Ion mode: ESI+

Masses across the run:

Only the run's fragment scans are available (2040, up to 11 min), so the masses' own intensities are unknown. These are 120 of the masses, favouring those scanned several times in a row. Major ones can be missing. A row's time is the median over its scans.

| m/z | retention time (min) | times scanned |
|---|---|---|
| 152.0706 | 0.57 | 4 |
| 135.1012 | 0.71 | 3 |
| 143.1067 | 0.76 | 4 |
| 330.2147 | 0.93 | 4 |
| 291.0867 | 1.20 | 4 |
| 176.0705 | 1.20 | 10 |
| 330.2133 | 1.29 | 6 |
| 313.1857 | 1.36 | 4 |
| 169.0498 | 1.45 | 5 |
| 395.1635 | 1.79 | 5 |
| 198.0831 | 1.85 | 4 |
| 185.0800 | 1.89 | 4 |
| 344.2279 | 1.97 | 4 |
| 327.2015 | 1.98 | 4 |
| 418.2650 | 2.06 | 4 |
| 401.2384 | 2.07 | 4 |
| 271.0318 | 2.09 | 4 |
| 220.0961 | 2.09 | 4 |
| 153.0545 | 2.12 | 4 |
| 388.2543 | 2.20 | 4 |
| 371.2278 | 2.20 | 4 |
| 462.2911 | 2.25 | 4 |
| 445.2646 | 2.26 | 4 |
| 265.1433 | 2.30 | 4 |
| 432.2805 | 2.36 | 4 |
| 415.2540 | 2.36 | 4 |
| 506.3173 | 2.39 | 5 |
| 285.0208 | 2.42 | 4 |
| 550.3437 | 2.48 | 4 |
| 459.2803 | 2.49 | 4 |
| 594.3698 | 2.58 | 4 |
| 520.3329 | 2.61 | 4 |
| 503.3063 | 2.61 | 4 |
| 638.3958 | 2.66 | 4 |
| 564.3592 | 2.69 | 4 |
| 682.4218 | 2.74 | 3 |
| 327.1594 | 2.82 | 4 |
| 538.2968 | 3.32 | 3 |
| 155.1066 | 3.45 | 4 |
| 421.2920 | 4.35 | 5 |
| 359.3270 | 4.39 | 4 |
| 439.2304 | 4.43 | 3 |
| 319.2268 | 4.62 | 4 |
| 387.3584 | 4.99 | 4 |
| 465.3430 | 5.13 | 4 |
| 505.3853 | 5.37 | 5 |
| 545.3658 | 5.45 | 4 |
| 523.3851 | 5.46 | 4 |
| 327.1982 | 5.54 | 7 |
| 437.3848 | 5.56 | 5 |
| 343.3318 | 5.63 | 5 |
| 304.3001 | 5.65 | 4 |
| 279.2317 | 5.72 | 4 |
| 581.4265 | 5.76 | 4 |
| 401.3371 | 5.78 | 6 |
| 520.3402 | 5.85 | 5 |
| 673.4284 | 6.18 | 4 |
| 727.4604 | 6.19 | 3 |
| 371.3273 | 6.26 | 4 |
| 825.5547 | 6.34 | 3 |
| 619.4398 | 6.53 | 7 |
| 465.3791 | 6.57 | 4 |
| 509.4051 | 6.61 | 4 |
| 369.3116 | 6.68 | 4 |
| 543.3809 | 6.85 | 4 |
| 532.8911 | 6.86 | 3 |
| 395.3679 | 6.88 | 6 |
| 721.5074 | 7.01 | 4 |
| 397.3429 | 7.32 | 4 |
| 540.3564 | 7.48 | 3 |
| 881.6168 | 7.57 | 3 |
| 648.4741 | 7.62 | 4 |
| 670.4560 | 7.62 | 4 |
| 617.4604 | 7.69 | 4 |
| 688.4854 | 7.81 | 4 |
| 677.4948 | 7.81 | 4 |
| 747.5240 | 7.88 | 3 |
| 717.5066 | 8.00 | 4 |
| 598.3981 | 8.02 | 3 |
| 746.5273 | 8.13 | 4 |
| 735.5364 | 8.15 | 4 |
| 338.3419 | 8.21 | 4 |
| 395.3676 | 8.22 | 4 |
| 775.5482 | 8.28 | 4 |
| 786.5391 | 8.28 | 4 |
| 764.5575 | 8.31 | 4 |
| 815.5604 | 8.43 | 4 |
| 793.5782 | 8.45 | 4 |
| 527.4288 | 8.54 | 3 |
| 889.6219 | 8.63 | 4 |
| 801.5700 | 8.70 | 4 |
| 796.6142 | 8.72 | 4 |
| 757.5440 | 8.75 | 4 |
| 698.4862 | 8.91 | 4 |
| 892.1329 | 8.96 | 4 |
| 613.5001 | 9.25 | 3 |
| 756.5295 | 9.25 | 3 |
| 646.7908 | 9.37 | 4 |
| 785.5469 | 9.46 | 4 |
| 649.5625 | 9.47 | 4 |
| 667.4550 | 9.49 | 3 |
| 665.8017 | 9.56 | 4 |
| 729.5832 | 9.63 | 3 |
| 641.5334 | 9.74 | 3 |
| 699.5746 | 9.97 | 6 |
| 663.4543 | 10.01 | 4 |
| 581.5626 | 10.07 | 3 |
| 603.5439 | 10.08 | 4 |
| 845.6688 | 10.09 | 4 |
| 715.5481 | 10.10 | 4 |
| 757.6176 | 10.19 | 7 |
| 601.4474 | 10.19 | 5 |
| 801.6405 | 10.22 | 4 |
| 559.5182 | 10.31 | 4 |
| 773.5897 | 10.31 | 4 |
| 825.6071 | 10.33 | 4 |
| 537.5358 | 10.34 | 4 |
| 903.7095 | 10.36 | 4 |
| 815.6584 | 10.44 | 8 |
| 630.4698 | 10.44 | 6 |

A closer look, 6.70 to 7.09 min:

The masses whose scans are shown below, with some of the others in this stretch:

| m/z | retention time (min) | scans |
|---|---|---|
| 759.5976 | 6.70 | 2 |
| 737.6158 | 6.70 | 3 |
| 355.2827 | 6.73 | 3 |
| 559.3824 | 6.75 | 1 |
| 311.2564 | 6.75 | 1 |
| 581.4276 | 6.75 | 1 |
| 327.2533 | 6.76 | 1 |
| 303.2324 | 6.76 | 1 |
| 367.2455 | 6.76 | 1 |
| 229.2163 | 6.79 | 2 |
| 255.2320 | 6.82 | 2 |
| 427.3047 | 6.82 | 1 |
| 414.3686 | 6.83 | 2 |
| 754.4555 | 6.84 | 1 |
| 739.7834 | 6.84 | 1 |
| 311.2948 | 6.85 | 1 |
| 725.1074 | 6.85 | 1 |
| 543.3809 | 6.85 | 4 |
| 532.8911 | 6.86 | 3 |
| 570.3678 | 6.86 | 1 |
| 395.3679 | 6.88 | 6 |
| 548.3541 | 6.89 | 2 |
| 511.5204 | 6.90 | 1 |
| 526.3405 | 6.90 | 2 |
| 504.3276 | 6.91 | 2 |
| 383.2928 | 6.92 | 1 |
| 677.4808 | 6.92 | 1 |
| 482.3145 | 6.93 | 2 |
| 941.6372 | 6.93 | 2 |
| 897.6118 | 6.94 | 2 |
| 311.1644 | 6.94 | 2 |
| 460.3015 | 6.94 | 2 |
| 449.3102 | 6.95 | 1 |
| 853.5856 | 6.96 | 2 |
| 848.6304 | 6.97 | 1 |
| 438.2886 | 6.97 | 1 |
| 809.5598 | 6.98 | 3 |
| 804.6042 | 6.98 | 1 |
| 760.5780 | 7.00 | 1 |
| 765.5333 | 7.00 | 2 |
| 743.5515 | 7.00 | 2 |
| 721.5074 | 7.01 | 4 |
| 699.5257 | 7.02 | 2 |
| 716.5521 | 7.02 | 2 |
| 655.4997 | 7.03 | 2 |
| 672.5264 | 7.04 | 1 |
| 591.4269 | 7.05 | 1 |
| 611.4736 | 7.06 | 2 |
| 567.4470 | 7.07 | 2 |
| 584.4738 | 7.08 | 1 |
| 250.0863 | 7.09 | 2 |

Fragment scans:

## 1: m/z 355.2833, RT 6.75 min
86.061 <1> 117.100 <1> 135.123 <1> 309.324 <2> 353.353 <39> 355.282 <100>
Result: Tentative composition C21H39O4+. This scan alone may not settle the call.

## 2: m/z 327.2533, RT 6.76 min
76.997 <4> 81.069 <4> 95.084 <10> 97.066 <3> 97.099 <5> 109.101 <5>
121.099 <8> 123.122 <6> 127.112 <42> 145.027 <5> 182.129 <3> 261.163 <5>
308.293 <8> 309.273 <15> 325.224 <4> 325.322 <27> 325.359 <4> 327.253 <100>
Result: Tentative composition C19H35O4+.

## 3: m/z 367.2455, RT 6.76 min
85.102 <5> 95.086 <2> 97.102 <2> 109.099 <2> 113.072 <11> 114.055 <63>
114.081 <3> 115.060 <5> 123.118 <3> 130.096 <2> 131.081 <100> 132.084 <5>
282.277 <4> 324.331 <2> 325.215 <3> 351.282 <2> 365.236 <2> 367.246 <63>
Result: By mass alone: 131.081 C5H11N2O2+, 114.055 C5H8NO2+, 85.102 C6H13+. Formula candidates: C17H31N6O3+ 0.12. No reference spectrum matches.

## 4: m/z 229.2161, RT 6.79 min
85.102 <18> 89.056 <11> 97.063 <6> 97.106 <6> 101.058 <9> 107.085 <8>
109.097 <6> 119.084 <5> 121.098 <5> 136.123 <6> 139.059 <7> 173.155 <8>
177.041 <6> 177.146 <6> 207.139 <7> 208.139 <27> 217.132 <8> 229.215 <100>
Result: Ion C14H29O2+, likely [M+H]+ of C14H28O2; structure open.

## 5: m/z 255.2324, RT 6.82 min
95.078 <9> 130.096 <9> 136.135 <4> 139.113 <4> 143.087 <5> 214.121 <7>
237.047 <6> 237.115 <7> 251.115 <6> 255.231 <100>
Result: Tentative composition C16H31O2+.

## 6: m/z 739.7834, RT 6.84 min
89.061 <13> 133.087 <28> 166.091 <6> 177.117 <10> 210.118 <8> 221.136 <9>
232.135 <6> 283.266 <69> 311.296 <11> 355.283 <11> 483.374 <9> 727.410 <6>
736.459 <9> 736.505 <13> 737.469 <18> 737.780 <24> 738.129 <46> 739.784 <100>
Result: By mass alone: 89.061 C4H9O2+. No formula scored well. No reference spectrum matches.

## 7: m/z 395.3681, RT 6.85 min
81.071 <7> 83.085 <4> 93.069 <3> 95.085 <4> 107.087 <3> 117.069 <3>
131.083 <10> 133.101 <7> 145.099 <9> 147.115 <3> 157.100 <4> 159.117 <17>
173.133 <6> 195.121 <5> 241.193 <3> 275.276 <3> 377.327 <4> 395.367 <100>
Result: Tentative composition C29H47+. Estimated probability 0.88. Likely class: Steroids and steroid derivatives.
Fragment ions:
  81.071 C6H9+
  83.085 C6H11+
  93.069 C7H9+
  95.085 C7H11+
  117.069 C9H9+
  159.117 C12H15+
  173.133 C13H17+
  395.367 C29H47+ precursor
Possible structures (probability):
  Ikshusterol, CCC(CCC(C)C1CCC2C3C(O)C=C4CC(O)CCC4(C)C3CCC12C)C(C)C as [M+H-2H2O]+ (19%)
  Stigmast-4-ene-3,6-diol, CCC(CCC(C)C1CCC2C3CC(O)C4=CC(O)CCC4(C)C3CCC12C)C(C)C as [M+H-2H2O]+ (4%)
  CCC(CCC(C)C1CCC2C3C=CC4=CC=CCC4(C)C3CCC12C)C(C)C as [M+H]+ (4%)
  none of these (73%)

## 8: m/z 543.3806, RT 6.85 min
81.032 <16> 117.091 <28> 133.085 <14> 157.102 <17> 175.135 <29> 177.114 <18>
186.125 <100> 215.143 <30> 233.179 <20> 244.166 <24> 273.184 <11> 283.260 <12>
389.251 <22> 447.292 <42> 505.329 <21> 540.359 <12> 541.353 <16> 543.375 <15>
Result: By mass alone: 157.102 C12H13+, 117.091 C6H13O2+. No formula scored well. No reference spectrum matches.

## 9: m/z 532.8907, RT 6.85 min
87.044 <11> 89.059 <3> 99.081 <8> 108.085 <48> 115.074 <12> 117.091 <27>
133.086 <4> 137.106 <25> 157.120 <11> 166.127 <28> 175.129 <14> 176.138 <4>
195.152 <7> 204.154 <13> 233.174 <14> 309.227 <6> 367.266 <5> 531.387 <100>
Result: By mass alone: 99.081 C6H11O+, 87.044 C4H7O2+. No formula scored well. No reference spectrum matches.

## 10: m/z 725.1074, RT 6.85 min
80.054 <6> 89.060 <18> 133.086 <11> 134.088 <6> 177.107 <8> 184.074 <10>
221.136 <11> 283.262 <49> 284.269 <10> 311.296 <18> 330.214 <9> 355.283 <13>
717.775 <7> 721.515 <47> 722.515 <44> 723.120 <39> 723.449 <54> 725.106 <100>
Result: By mass alone: 89.060 C4H9O2+. No formula scored well. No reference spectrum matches.

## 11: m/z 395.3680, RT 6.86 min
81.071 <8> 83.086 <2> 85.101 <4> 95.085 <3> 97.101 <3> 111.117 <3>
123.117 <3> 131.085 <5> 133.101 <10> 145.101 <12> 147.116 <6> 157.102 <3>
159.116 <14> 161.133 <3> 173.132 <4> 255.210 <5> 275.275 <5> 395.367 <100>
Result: Tentative composition C29H47+. Estimated probability 0.88. Likely class: Steroids and steroid derivatives.
Fragment ions:
  81.071 C6H9+
  83.086 C6H11+
  85.101 C6H13+
  95.085 C7H11+
  97.101 C7H13+
  111.117 C8H15+
  123.117 C9H15+
  131.085 C10H11+
  145.101 C11H13+
  147.116 C11H15+
  157.102 C12H13+
  159.116 C12H15+
  161.133 C12H17+
  173.132 C13H17+
  255.210 C19H27+ (C10H20 lost)
  395.367 C29H47+ precursor
Possible structures (probability):
  Ikshusterol, CCC(CCC(C)C1CCC2C3C(O)C=C4CC(O)CCC4(C)C3CCC12C)C(C)C as [M+H-2H2O]+ (19%)
  Stigmast-4-ene-3,6-diol, CCC(CCC(C)C1CCC2C3CC(O)C4=CC(O)CCC4(C)C3CCC12C)C(C)C as [M+H-2H2O]+ (4%)
  CCC(CCC(C)C1CCC2C3C=CC4=CC=CCC4(C)C3CCC12C)C(C)C as [M+H]+ (4%)
  none of these (73%)

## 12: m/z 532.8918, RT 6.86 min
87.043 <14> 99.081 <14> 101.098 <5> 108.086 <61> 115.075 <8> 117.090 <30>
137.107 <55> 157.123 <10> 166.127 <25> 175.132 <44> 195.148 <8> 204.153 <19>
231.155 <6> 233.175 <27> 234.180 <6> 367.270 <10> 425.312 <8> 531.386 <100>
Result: By mass alone: 157.123 C9H17O2+, 137.107 C8H13N2+, 99.081 C6H11O+, 87.043 C4H7O2+. No formula scored well. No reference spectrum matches.

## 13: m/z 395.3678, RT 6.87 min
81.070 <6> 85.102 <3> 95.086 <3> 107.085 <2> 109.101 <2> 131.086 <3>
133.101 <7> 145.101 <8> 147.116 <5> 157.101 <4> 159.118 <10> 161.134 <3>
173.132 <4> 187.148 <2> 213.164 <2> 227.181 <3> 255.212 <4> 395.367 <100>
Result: Tentative composition C29H47+. Estimated probability 0.88. Likely class: Steroids and steroid derivatives.
Fragment ions:
  81.070 C6H9+
  85.102 C6H13+
  95.086 C7H11+
  107.085 C8H11+
  109.101 C8H13+
  131.086 C10H11+
  145.101 C11H13+
  147.116 C11H15+
  157.101 C12H13+
  159.118 C12H15+
  173.132 C13H17+
  187.148 C14H19+
  213.164 C16H21+ (C13H26 lost)
  255.212 C19H27+ (C10H20 lost)
  395.367 C29H47+ precursor
Possible structures (probability):
  Ikshusterol, CCC(CCC(C)C1CCC2C3C(O)C=C4CC(O)CCC4(C)C3CCC12C)C(C)C as [M+H-2H2O]+ (19%)
  Stigmast-4-ene-3,6-diol, CCC(CCC(C)C1CCC2C3CC(O)C4=CC(O)CCC4(C)C3CCC12C)C(C)C as [M+H-2H2O]+ (4%)
  CCC(CCC(C)C1CCC2C3C=CC4=CC=CCC4(C)C3CCC12C)C(C)C as [M+H]+ (4%)
  none of these (73%)

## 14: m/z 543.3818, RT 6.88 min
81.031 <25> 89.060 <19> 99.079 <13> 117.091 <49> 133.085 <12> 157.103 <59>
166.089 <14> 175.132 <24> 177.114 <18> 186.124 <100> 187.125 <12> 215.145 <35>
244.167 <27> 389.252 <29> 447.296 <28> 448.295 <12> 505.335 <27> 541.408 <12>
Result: By mass alone: 117.091 C6H13O2+, 89.060 C4H9O2+. No formula scored well. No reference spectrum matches.

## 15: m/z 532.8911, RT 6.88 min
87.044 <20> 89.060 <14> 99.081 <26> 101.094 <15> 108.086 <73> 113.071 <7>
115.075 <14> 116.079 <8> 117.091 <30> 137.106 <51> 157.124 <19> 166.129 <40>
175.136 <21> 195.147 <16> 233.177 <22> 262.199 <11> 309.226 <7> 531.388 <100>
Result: By mass alone: 137.106 C8H13N2+, 113.071 C5H9N2O+, 99.081 C6H11O+, 89.060 C4H9O2+, 87.044 C4H7O2+. No formula scored well. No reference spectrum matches.

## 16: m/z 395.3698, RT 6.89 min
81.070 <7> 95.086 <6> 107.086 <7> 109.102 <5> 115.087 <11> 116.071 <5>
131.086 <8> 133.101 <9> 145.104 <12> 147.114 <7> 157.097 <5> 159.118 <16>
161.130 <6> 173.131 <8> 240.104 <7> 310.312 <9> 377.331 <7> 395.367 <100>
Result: Tentative composition C29H47+. This scan alone may not settle the call.

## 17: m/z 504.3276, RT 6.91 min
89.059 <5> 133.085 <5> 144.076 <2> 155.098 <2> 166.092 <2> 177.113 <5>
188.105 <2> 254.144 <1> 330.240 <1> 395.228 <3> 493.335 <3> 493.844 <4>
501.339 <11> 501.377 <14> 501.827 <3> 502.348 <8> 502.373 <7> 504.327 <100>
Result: By mass alone: 144.076 C5H10N3O2+, 89.059 C4H9O2+. No formula scored well. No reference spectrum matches.

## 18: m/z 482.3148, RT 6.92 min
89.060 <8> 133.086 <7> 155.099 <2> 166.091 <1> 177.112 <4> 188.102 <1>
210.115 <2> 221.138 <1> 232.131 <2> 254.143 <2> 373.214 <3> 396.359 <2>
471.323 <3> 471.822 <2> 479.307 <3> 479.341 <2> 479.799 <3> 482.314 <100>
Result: By mass alone: 89.060 C4H9O2+. No formula scored well. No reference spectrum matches.

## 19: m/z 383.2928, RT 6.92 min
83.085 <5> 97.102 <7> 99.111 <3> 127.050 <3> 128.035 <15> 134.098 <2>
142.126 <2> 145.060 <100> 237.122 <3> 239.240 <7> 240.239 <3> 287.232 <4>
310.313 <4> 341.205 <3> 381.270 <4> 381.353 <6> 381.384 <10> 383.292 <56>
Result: By mass alone: 145.060 C5H9N2O3+, 97.102 C7H13+, 83.085 C6H11+. No formula scored well. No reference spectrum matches.

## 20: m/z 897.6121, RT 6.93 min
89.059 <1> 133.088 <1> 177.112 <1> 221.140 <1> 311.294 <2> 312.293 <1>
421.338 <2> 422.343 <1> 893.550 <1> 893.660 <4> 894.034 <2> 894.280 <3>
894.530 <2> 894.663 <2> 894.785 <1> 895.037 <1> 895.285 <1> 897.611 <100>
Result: Tentative composition C44H90NaO16+. This ion alone may not settle the call.

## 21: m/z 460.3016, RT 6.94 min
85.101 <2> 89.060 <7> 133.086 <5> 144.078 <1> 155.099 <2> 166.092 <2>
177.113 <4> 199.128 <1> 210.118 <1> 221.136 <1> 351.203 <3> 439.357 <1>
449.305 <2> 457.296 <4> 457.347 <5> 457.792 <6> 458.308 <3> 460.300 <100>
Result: By mass alone: 89.060 C4H9O2+, 85.101 C6H13+. No formula scored well. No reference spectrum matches.

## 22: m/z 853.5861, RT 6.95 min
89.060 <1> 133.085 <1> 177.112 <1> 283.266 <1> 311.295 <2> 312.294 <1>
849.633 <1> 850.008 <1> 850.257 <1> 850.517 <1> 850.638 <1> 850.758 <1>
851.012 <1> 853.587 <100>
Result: Tentative composition C42H86NaO15+. This ion alone may not settle the call.

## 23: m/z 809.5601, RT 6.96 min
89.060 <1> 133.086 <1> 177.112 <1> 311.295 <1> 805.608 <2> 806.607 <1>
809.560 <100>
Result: Ion C40H82NaO14+, likely [M+Na]+ of C40H82O14; structure open. This ion alone may not settle the call. Estimated probability 0.72.
Fragment ions:
  89.060 C4H9O2+
  311.295 C20H39O2+
  809.560 C40H82NaO14+ precursor

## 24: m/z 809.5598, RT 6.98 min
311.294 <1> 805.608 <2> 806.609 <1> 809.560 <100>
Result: Tentative composition C40H82NaO14+. This ion alone may not settle the call.

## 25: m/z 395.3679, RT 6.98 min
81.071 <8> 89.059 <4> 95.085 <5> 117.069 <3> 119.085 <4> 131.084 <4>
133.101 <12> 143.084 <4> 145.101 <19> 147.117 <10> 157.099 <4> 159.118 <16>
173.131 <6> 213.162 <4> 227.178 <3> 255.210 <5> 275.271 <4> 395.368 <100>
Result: Tentative composition C29H47+. Estimated probability 0.88. Likely class: Steroids and steroid derivatives.
Fragment ions:
  81.071 C6H9+
  95.085 C7H11+
  117.069 C9H9+
  119.085 C9H11+
  145.101 C11H13+
  147.117 C11H15+
  159.118 C12H15+
  173.131 C13H17+
  227.178 C17H23+ (C12H24 lost)
  255.210 C19H27+ (C10H20 lost)
  395.368 C29H47+ precursor
Possible structures (probability):
  Ikshusterol, CCC(CCC(C)C1CCC2C3C(O)C=C4CC(O)CCC4(C)C3CCC12C)C(C)C as [M+H-2H2O]+ (19%)
  Stigmast-4-ene-3,6-diol, CCC(CCC(C)C1CCC2C3CC(O)C4=CC(O)CCC4(C)C3CCC12C)C(C)C as [M+H-2H2O]+ (4%)
  CCC(CCC(C)C1CCC2C3C=CC4=CC=CCC4(C)C3CCC12C)C(C)C as [M+H]+ (4%)
  none of these (73%)

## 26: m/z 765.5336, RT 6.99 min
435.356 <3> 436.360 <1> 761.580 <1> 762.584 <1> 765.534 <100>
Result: Tentative composition C38H78NaO13+. This ion alone may not settle the call.

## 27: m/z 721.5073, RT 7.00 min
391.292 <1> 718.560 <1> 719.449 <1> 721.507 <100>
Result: Tentative composition C36H74NaO12+. This ion alone may not settle the call.

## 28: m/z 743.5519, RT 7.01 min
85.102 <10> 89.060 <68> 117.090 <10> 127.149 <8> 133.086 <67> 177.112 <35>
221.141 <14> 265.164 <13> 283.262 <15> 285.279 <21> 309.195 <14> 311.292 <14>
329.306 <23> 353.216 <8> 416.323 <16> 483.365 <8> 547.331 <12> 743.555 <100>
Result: Ion C38H79O13+, likely [M+H]+ of C38H78O13; structure open. Estimated probability 0.78. Likely class: Organooxygen compounds.
Fragment ions:
  85.102 C6H13+
  89.060 C4H9O2+
  117.090 C6H13O2+
  127.149 C9H19+
  265.164 C12H25O6+
  283.262 C18H35O2+
  285.279 C18H37O2+
  329.306 C20H41O3+
  353.216 C16H33O8+
  547.331 C24H51O13+ (C14H28 lost)
  743.555 C38H79O13+ precursor
Possible structures for C38H78O13 [M+H]+ (probability):
  CCCCCCCCCCCCCCOCCOCCOCCOCCOCCOCCOCCOCCOCCOCCOCCOCCO (46%)
  none of these (54%)

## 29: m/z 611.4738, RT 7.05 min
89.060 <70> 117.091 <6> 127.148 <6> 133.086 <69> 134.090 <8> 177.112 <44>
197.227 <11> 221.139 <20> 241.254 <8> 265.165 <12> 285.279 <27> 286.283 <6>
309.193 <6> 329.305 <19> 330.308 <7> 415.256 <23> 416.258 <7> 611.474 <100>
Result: [M+H]+ of C32H66O10; probably CCCCCCCCCCCCCCOCCOCCOCCOCCOCCOCCOCCOCCOCCO or a near isomer. Estimated probability 0.72. Likely class: Organooxygen compounds.
Fragment ions:
  89.060 C4H9O2+
  117.091 C6H13O2+
  127.148 C9H19+
  197.227 C14H29+
  221.139 C10H21O5+
  265.165 C12H25O6+
  285.279 C18H37O2+
  329.305 C20H41O3+
  415.256 C18H39O10+ (C14H28 lost)
  611.474 C32H67O10+ precursor

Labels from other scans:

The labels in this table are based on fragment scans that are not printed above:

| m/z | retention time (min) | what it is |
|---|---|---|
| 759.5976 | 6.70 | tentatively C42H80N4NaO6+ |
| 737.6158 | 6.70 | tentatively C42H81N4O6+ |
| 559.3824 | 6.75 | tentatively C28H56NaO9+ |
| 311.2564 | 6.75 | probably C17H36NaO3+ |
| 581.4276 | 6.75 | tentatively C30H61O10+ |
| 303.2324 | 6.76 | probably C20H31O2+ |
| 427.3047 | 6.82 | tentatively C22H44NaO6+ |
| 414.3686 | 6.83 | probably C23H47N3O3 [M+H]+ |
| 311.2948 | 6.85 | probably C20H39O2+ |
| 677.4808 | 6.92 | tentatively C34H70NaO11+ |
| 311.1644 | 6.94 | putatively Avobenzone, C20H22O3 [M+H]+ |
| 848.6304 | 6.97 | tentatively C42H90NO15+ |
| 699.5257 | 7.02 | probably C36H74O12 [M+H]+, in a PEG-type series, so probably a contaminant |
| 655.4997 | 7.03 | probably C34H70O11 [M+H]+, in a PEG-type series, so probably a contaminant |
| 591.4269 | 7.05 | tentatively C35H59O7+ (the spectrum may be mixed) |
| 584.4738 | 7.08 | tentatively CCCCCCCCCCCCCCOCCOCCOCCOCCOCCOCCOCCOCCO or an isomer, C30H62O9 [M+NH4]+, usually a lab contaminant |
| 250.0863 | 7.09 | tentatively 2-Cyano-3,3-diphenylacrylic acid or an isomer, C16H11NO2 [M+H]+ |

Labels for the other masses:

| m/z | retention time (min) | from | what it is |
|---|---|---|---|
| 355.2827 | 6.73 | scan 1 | tentatively C21H39O4+ |
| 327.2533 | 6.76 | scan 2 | tentatively C19H35O4+ |
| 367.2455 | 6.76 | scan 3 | unassigned |
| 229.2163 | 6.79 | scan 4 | probably C14H28O2 [M+H]+ |
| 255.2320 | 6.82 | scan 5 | tentatively C16H31O2+ |
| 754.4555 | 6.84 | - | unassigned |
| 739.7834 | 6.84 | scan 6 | unassigned |
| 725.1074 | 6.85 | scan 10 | unassigned |
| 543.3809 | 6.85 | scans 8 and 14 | unassigned |
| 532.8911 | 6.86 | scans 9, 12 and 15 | unassigned |
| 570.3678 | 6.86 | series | probably an ethoxylated polymer, one of a series 44.026 Da apart in neutral mass |
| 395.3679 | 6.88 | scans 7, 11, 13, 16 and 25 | tentatively C29H47+ |
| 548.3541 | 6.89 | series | probably an ethoxylated polymer, one of a series 44.026 Da apart in neutral mass |
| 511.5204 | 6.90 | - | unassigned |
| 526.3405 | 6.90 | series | probably an ethoxylated polymer, one of a series 44.026 Da apart in neutral mass |
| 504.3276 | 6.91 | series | probably an ethoxylated polymer, one of a series 44.026 Da apart in neutral mass |
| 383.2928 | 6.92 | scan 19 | unassigned |
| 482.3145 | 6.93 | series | probably an ethoxylated polymer, one of a series 44.026 Da apart in neutral mass |
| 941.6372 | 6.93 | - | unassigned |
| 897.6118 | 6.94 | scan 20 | tentatively C44H90NaO16+ |
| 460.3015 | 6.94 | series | probably an ethoxylated polymer, one of a series 44.026 Da apart in neutral mass |
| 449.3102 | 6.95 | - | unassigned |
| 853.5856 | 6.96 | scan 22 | tentatively C42H86NaO15+ |
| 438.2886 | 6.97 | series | probably an ethoxylated polymer, one of a series 44.026 Da apart in neutral mass |
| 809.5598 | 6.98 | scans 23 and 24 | probably C40H82O14 [M+Na]+ |
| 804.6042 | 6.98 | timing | probably [M+NH4]+ of the molecule that gives 809.5598 (C40H82O14) |
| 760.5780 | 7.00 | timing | probably [M+NH4]+ of the molecule that gives 743.5515 (C38H78O13), in a PEG-type series, so probably a contaminant |
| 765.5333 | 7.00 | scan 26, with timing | probably [M+Na]+ of the molecule that gives 743.5515 (C38H78O13), in a PEG-type series, so probably a contaminant |
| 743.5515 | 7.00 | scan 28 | probably C38H78O13 [M+H]+, in a PEG-type series, so probably a contaminant |
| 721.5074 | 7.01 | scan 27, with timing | probably [M+Na]+ of the molecule that gives 699.5257 (C36H74O12), in a PEG-type series, so probably a contaminant |
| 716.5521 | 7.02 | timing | probably [M+NH4]+ of the molecule that gives 699.5257 (C36H74O12), in a PEG-type series, so probably a contaminant |
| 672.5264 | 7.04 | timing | probably [M+NH4]+ of the molecule that gives 655.4997 (C34H70O11), in a PEG-type series, so probably a contaminant |
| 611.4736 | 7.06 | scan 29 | likely CCCCCCCCCCCCCCOCCOCCOCCOCCOCCOCCOCCOCCOCCO or an isomer, C32H66O10 [M+H]+, usually a lab contaminant |
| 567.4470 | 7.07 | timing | probably [M+H]+ of the molecule that gives 584.4738 (tentatively CCCCCCCCCCCCCCOCCOCCOCCOCCOCCOCCOCCOCCO or an isomer), usually a lab contaminant |

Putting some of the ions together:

- At 6.98 min, 2 masses probably come from one molecule, C40H82O14: 809.5598 [M+Na]+ and 804.6042 [M+NH4]+.
- At 7.00 min, 3 masses probably come from one molecule, C38H78O13, in a PEG-type series, so probably a contaminant: 743.5515 [M+H]+, 765.5333 [M+Na]+ and 760.5780 [M+NH4]+.
- At 7.02 min, 3 masses probably come from one molecule, C36H74O12, in a PEG-type series, so probably a contaminant: 699.5257 [M+H]+, 721.5074 [M+Na]+ and 716.5521 [M+NH4]+.
- At 7.03 min, 2 masses probably come from one molecule, C34H70O11, in a PEG-type series, so probably a contaminant: 655.4997 [M+H]+ and 672.5264 [M+NH4]+.
- At 7.08 min, 2 masses probably come from one molecule, tentatively CCCCCCCCCCCCCCOCCOCCOCCOCCOCCOCCOCCOCCO or an isomer (C30H62O9), usually a lab contaminant: 584.4738 [M+NH4]+ and 567.4470 [M+H]+.